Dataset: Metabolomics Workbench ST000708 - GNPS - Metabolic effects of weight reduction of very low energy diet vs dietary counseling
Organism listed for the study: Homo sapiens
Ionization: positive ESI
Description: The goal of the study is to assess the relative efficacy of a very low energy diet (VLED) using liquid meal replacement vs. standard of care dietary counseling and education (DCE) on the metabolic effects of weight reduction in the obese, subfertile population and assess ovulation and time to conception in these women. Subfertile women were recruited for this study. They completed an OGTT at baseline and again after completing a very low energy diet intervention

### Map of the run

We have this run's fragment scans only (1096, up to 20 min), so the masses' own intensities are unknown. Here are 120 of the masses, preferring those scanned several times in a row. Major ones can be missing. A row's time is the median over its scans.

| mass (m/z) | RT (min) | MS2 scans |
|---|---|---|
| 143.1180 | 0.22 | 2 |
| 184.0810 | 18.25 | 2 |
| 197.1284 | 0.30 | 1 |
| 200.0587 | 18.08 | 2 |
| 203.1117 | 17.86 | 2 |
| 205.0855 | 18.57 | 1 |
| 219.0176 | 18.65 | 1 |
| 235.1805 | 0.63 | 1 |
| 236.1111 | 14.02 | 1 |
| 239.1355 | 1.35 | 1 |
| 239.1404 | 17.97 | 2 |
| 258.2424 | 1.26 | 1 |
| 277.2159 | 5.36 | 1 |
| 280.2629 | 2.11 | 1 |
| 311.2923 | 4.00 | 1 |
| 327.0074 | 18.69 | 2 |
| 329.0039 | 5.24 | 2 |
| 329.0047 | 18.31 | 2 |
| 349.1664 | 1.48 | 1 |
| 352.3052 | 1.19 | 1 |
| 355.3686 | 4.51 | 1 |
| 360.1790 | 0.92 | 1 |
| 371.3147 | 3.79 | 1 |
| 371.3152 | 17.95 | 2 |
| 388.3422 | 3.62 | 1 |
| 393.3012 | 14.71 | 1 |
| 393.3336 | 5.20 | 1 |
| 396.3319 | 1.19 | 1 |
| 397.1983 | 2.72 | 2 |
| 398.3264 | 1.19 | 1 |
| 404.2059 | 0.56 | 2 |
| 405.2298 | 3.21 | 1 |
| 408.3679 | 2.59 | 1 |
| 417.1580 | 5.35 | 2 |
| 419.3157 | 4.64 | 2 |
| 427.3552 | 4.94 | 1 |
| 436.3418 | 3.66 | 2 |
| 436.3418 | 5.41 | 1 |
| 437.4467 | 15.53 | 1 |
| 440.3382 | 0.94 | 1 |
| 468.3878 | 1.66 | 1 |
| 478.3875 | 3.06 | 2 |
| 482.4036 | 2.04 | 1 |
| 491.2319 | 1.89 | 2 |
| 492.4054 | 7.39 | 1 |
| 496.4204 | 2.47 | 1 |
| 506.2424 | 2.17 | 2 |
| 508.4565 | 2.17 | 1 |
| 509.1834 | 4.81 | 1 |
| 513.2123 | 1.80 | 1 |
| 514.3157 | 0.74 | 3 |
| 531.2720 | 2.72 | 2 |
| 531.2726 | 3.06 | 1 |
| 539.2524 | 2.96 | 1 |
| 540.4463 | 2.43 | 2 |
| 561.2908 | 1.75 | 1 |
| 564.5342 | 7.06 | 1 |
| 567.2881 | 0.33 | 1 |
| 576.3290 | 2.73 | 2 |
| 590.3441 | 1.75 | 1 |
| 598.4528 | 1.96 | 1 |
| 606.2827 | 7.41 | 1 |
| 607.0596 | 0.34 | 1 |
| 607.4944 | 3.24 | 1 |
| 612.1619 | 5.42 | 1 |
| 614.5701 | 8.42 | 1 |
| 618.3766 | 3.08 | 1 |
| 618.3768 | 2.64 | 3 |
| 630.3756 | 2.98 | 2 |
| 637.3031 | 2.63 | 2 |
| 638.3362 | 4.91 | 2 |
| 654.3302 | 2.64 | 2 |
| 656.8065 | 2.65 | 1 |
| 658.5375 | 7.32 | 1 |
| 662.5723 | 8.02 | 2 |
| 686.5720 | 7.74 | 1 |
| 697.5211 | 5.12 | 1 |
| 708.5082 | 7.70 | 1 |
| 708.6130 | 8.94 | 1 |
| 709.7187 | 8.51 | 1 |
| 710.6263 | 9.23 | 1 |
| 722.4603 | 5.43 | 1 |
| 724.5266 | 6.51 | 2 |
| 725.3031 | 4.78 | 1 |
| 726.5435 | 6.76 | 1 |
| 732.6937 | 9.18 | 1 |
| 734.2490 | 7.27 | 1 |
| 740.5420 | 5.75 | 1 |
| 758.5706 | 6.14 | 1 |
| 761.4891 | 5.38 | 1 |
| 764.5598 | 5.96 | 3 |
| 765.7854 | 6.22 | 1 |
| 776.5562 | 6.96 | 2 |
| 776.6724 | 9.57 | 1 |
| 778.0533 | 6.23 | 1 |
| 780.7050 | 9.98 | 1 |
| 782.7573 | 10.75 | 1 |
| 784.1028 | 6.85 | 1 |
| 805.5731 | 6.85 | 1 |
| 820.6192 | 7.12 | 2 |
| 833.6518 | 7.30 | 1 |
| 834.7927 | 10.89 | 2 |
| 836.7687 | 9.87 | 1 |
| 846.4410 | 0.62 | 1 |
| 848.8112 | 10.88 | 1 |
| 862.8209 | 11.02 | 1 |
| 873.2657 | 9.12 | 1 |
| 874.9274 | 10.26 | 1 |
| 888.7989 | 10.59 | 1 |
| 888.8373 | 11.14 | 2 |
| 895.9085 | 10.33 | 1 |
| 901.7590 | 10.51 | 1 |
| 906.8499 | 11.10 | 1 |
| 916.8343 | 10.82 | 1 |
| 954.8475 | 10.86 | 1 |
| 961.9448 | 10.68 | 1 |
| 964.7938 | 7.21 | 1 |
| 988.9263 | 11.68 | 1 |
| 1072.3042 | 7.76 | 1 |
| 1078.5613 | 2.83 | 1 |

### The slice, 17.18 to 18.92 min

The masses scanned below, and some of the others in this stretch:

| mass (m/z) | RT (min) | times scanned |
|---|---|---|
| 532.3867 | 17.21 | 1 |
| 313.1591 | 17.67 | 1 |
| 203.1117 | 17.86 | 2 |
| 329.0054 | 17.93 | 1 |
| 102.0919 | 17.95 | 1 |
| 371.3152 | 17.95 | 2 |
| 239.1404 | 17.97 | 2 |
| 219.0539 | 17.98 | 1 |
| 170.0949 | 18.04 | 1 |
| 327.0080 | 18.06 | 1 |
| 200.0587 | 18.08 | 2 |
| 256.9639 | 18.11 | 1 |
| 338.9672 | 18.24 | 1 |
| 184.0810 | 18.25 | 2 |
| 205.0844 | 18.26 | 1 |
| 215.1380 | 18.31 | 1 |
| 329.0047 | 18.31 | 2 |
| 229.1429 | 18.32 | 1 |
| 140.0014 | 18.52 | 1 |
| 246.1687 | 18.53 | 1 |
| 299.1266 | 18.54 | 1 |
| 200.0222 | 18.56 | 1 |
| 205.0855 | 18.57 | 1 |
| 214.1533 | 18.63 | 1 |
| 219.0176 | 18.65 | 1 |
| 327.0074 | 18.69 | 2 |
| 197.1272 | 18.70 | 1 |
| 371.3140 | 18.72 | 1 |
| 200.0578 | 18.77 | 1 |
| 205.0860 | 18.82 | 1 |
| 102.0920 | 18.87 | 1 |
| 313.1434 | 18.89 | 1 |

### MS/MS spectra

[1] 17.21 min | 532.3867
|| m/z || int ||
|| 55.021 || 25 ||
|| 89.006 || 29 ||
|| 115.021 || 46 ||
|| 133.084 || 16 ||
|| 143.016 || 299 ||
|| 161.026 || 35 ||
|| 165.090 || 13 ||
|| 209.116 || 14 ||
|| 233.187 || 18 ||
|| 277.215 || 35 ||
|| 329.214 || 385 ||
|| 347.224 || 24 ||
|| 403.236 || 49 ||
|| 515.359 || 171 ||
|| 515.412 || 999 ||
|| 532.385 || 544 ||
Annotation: Best ion formula, uncertain: C28H54NO8+.

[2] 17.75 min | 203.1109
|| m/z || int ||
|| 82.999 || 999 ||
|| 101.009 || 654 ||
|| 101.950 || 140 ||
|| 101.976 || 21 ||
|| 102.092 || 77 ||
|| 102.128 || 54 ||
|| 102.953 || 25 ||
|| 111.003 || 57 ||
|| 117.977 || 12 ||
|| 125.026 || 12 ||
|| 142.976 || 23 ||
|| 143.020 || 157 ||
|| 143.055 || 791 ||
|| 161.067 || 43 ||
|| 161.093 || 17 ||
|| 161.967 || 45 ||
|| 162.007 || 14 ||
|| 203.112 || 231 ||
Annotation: Unknown.

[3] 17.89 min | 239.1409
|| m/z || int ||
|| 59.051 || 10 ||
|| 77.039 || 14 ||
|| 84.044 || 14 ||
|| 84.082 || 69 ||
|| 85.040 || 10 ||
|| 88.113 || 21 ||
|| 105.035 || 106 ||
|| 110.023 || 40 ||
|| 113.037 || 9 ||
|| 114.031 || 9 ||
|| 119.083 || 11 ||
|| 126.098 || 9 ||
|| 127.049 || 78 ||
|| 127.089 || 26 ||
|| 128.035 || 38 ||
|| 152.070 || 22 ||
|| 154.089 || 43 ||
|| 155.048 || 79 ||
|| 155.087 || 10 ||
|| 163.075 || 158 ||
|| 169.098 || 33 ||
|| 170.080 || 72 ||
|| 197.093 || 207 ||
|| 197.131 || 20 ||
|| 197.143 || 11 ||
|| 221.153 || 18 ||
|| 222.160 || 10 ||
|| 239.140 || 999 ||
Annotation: Fragments with one fitting formula: 128.035 C5H6NO3+, 88.113 C5H14N+, 85.040 C3H5N2O+, 84.082 C5H10N+, 84.044 C4H6NO+, 77.039 C6H5+. Often a marker: 84.082 (lysine or pipecolate immonium); isomers are possible.

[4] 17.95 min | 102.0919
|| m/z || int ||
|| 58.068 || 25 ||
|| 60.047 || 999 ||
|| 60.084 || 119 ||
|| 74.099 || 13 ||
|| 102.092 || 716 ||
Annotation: Best ion formula, uncertain: C5H12NO+. Much of the strong signal is not assigned to this ion.

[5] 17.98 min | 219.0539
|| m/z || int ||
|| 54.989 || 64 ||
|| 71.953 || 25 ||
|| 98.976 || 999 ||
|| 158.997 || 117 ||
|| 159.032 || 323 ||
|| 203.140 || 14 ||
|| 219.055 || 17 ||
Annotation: Reads as metal adduct ion. (p = 0.60)

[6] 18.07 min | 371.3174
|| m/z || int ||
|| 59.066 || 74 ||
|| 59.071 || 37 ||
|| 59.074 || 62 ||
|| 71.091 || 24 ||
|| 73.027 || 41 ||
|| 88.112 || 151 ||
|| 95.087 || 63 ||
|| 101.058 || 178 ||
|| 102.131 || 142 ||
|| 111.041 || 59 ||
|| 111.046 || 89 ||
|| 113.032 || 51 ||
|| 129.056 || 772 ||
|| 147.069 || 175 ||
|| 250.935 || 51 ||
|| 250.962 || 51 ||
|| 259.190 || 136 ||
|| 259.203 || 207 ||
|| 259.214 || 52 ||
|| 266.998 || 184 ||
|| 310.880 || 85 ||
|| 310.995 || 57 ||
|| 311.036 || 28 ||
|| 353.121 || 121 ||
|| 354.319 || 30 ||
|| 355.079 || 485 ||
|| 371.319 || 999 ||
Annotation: Composition C22H43O4+; not identified further. A better scan would help confirm this.

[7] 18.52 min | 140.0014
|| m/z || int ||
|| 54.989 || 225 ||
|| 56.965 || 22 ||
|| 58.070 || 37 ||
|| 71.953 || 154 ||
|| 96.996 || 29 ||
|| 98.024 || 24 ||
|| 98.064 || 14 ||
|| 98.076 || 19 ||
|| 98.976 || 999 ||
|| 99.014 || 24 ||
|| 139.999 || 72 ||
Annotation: Reads as inorganic or metal-containing ion. (p = 0.80)

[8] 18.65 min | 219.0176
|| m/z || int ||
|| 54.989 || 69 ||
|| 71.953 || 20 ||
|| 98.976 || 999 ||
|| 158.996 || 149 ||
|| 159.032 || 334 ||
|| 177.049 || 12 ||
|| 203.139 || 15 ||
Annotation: Reads as metal adduct ion. (p = 0.66)

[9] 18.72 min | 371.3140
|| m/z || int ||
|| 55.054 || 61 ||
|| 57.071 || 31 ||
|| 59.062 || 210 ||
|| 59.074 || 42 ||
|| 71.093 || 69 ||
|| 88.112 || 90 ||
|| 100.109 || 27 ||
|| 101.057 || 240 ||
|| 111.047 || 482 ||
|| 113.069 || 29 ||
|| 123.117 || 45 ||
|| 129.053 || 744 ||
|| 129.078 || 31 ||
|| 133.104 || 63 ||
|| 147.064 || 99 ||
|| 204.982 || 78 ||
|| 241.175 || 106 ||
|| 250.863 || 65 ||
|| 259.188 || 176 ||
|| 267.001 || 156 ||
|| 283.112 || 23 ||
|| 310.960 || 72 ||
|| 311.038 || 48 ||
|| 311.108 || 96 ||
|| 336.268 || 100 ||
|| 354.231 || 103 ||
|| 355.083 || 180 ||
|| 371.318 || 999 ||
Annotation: Composition C22H43O4+; not identified further.

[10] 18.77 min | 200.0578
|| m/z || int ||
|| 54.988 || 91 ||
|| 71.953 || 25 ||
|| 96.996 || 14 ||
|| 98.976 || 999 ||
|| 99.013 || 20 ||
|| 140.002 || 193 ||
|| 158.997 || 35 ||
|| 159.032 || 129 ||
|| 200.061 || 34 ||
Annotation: Likely calcium adduct ion: CaC7H14NO3+. (p = 0.58)

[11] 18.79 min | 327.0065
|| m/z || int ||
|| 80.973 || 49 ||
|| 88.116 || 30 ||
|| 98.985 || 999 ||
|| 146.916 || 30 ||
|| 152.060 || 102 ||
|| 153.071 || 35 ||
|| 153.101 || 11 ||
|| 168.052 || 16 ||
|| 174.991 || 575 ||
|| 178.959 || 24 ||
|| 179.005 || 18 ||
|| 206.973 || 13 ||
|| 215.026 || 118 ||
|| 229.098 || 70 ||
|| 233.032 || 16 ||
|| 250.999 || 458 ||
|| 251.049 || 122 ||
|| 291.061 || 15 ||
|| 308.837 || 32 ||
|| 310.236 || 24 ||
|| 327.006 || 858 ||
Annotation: Likely formula C9H18Cl3O4P ([M+H]+, ion C9H19Cl3O4P+).

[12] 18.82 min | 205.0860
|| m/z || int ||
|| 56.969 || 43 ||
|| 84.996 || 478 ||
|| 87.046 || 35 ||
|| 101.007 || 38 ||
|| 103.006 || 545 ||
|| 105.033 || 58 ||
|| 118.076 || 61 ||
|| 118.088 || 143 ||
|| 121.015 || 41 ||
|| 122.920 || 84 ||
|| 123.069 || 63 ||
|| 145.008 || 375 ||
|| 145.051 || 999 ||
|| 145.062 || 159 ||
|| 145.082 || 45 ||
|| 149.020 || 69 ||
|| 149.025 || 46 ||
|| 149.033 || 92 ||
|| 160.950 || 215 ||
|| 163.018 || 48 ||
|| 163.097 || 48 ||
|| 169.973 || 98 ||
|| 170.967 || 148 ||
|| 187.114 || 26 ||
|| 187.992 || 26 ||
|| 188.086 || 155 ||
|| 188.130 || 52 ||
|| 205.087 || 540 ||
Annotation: Likely calcium adduct ion: CaC6H17N2O3+. A better scan would help confirm this. (p = 0.57)

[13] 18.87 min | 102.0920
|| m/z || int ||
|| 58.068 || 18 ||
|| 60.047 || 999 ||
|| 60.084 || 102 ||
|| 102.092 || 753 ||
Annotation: Best ion formula, uncertain: C5H12NO+.

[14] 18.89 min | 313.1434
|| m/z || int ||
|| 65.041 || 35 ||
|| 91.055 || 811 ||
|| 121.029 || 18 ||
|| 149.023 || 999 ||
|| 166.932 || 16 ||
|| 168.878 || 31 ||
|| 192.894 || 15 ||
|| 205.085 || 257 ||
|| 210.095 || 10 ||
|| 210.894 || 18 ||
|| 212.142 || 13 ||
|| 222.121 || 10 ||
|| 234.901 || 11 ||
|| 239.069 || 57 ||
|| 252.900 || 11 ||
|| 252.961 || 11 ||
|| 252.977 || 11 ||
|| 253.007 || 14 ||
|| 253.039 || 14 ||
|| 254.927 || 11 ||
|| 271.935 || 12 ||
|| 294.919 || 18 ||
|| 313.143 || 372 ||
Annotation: Likely Benzyl butyl phthalate, CCCCOC(=O)c1ccccc1C(=O)OCc1ccccc1 or a close isomer (C19H20O4, [M+H]+). (p = 0.81). Likely class: Benzene and substituted derivatives.
Fragment ions: 91.055 C7H7+; 149.023 C8H5O3+ (C11H16O lost); 205.085 C12H13O3+ (C7H8O lost); 239.069 C15H11O3+ (C4H10O lost); 313.143 precursor
Ranked candidates for C19H20O4 [M+H]+: Benzyl butyl phthalate, CCCCOC(=O)c1ccccc1C(=O)OCc1ccccc1: 0.45; none of these: 0.55

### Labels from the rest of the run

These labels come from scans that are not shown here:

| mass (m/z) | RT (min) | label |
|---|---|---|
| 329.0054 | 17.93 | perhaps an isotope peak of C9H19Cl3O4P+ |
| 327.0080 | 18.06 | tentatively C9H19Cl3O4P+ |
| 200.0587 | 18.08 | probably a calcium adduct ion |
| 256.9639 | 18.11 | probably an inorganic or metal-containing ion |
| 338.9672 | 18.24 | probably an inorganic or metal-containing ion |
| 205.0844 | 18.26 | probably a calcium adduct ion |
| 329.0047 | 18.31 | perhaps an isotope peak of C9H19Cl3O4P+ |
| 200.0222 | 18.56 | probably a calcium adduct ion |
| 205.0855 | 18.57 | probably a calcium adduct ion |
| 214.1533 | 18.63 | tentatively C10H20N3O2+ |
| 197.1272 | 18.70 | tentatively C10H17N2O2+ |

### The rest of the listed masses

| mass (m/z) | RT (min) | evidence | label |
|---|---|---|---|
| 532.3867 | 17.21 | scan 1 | tentatively C28H54NO8+ |
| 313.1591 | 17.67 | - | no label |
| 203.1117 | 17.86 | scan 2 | no label |
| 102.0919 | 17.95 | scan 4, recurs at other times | tentatively C5H12NO+ (the spectrum may be mixed) (perhaps background, or a peak's tail) |
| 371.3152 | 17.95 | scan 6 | probably C22H43O4+ |
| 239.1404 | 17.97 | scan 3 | no label |
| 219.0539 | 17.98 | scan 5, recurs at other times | probably a metal adduct ion (perhaps background, or a peak's tail) |
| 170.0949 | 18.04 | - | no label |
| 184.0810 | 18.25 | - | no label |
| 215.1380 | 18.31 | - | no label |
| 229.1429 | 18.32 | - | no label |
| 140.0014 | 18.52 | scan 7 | probably an inorganic or metal-containing ion |
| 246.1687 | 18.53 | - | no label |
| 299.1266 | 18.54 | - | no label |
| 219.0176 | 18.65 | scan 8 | probably a metal adduct ion |
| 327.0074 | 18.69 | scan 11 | probably C9H18Cl3O4P [M+H]+ |
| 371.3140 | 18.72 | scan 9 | probably C22H43O4+ |
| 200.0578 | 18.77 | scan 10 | probably a calcium adduct ion |
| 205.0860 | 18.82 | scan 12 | probably a calcium adduct ion |
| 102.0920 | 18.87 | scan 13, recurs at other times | tentatively C5H12NO+ (perhaps background, or a peak's tail) |
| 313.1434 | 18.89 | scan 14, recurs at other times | likely Benzyl butyl phthalate or an isomer, C19H20O4 [M+H]+, usually a lab contaminant (perhaps background, or a peak's tail) |